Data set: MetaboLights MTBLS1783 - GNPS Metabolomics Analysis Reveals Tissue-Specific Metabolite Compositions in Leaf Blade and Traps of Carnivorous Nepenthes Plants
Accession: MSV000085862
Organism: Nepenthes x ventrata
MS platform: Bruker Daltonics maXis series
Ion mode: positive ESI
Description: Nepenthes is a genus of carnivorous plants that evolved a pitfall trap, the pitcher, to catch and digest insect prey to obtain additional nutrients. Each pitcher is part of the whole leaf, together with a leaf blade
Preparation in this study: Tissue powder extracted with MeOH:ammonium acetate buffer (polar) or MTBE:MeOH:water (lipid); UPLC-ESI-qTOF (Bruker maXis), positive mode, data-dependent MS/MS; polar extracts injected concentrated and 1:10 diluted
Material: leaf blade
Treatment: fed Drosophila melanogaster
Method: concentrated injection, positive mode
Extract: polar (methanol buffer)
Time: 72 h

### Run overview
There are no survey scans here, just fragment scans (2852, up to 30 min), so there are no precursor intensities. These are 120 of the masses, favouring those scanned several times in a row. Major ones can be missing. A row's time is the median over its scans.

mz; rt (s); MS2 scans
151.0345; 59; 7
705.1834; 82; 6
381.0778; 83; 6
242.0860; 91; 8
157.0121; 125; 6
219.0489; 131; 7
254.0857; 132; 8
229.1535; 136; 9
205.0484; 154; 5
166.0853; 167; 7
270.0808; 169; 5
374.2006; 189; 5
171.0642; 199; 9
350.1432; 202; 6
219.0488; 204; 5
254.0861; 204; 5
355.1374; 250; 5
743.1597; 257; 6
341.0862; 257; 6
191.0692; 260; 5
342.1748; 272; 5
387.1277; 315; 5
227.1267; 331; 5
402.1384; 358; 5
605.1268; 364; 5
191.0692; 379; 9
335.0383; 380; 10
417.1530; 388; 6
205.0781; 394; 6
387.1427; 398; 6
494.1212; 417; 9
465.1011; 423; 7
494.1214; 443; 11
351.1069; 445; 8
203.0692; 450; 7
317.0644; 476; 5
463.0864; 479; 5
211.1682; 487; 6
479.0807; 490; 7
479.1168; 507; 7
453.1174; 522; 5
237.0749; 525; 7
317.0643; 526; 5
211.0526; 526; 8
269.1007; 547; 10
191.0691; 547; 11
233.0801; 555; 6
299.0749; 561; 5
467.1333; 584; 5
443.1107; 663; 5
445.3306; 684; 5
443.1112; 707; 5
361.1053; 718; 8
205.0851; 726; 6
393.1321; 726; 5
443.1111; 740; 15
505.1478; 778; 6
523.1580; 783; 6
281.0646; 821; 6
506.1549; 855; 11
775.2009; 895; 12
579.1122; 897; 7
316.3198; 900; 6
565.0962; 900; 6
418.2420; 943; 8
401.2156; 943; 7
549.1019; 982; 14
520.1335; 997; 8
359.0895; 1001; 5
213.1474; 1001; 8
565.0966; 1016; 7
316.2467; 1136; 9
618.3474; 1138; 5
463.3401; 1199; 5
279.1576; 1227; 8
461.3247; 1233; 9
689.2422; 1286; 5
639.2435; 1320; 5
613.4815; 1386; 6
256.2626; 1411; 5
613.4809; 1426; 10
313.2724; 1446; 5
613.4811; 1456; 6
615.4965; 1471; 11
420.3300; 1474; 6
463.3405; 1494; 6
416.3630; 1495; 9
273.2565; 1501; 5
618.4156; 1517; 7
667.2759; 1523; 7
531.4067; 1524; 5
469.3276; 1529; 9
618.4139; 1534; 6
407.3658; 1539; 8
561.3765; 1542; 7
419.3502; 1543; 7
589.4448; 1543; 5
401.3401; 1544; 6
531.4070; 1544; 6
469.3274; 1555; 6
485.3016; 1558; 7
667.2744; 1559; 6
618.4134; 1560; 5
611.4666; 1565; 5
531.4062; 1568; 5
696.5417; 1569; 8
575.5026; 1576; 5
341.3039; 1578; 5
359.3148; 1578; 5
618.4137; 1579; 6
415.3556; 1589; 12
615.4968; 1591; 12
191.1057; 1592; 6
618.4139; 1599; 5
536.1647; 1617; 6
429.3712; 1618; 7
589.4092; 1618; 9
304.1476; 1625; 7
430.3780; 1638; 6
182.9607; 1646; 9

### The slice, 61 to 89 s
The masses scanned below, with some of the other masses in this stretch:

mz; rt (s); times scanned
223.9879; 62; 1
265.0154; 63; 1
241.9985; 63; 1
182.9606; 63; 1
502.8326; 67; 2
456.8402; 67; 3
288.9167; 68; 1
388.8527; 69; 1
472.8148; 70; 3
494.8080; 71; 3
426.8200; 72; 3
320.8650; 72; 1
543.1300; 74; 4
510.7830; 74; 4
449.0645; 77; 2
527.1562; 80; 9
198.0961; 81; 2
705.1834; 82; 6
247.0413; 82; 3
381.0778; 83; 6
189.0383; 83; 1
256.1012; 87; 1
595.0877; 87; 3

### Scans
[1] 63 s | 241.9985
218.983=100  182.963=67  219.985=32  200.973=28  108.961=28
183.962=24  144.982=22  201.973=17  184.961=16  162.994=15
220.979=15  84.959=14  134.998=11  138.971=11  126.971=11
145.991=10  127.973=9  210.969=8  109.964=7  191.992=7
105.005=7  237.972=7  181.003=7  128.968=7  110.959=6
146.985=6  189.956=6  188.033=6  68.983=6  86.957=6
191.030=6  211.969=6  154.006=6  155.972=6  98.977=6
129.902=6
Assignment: Likely inorganic or metal-containing ion. Estimated probability 0.80.

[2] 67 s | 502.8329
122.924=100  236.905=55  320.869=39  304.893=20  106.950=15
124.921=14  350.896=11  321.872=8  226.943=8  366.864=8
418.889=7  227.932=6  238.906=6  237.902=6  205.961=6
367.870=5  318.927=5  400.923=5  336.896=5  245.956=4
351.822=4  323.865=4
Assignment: Likely inorganic or metal-containing ion. Estimated probability 0.80.

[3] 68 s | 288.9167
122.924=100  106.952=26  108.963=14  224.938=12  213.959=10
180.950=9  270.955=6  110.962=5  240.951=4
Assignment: Likely inorganic or metal-containing ion. Estimated probability 0.80.

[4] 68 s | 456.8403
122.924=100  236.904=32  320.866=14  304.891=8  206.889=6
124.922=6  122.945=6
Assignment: Likely inorganic or metal-containing ion. Estimated probability 0.80.

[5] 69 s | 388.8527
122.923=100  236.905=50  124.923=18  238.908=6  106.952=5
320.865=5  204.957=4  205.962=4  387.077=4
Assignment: Likely inorganic or metal-containing ion. Estimated probability 0.80.

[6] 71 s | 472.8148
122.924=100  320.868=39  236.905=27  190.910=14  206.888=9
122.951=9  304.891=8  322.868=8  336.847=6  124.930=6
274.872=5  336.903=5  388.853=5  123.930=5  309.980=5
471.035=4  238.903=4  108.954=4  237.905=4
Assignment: Likely inorganic or metal-containing ion. Estimated probability 0.80.

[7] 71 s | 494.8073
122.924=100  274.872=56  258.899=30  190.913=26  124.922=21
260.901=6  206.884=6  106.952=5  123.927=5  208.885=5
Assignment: Likely inorganic or metal-containing ion. Estimated probability 0.80.

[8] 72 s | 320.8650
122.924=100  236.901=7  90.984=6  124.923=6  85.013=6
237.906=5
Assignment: Likely inorganic or metal-containing ion. Estimated probability 0.80.

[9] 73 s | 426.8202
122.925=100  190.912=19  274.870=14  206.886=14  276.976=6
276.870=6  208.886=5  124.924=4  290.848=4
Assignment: Likely inorganic or metal-containing ion. Estimated probability 0.80.

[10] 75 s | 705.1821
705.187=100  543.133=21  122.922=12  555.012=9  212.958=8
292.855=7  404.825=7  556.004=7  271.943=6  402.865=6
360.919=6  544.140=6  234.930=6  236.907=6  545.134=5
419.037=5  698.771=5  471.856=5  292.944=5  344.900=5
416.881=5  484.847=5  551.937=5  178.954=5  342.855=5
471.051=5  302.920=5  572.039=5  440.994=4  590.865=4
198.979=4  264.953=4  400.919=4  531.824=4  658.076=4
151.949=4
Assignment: Neutral losses: C6H10O5 to 543.133.

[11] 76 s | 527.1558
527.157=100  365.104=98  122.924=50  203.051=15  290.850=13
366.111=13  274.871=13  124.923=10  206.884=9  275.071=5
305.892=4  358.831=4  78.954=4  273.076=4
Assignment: Likely formula C18H32O16 ([M+Na]+, ion C18H32NaO16+). Estimated probability 0.90. Likely class: Organooxygen compounds.
Annotated peaks: 527.157 C18H32NaO16+ (precursor); 365.104 C12H22NaO11+; 275.071 C18H11O3+; 273.076 C15H13O5+; 203.051 C6H12NaO6+

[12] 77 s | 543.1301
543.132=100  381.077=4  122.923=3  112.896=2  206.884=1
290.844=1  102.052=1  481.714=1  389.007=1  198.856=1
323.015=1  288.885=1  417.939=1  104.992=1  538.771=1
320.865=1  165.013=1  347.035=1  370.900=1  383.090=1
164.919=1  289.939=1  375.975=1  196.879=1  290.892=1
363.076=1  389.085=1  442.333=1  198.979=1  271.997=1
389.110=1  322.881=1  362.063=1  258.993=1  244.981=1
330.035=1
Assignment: Ion formula probably C21H28NaO15+. A better scan would help confirm this.

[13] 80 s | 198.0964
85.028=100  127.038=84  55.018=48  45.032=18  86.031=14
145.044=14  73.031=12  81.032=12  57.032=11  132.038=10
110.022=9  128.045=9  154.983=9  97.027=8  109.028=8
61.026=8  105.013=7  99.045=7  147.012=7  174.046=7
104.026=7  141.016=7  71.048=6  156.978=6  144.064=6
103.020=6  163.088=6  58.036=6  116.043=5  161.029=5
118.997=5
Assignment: Composition C6H16NO6+; not identified further. Estimated probability 0.97.
Annotated peaks: 127.038 C6H7O3+; 109.028 C6H5O2+; 97.027 C5H5O2+; 85.028 C4H5O2+; 55.018 C3H3O+

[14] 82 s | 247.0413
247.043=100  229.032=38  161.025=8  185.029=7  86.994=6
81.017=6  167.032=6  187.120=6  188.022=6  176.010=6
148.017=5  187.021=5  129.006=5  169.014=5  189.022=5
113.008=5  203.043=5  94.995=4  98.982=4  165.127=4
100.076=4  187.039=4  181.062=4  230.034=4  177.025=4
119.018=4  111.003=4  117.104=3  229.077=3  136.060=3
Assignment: Ion formula probably C7H12NaO8+.

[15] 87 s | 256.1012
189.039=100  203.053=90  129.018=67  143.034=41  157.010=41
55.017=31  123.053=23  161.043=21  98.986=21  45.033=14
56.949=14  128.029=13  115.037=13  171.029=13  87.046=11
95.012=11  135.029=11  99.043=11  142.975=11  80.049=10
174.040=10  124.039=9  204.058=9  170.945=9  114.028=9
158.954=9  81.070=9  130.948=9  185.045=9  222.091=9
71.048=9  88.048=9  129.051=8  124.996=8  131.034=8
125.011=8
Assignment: Ion formula probably C8H18NO8+. Estimated probability 0.63.
Candidates for C8H14O8 [M+NH4]+, with the chance of each: mucic acid dimethyl ester, COC(=O)C(O)C(O)C(O)C(O)C(=O)OC: 0.08; 3-Deoxy-manno-oct-2-ulosonic acid, O=C(O)C1(O)CC(O)C(O)C(C(O)CO)O1: 0.03; not listed: 0.89
Annotated peaks: 189.039 C7H9O6+; 185.045 C8H9O5+; 174.040 C6H8NO5+; 171.029 C7H7O5+; 161.043 C6H9O5+; 143.034 C6H7O4+; 135.029 C4H7O5+; 131.034 C5H7O4+; 129.018 C5H5O4+; 124.039 C6H6NO2+; 99.043 C5H7O2+; 95.012 C5H3O2+; 81.070 C6H9+; 80.049 C5H6N+; 55.017 C3H3O+; 45.033 C2H5O+

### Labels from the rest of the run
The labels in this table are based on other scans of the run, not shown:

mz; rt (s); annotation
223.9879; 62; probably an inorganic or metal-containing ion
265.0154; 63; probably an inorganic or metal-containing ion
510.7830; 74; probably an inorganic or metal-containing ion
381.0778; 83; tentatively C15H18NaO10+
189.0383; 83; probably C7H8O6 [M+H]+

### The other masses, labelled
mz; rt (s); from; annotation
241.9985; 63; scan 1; probably an inorganic or metal-containing ion
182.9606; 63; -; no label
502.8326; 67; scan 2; probably an inorganic or metal-containing ion
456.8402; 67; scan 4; probably an inorganic or metal-containing ion
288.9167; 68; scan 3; probably an inorganic or metal-containing ion
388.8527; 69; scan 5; probably an inorganic or metal-containing ion
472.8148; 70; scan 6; probably an inorganic or metal-containing ion
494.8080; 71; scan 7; probably an inorganic or metal-containing ion
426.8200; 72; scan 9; probably an inorganic or metal-containing ion
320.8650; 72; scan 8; probably an inorganic or metal-containing ion
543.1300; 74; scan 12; tentatively C21H28NaO15+
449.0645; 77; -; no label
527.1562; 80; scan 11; probably C18H32O16 [M+Na]+
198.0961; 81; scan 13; C6H16NO6+
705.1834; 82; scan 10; no label
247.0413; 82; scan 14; tentatively C7H12NaO8+
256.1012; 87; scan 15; tentatively C8H18NO8+
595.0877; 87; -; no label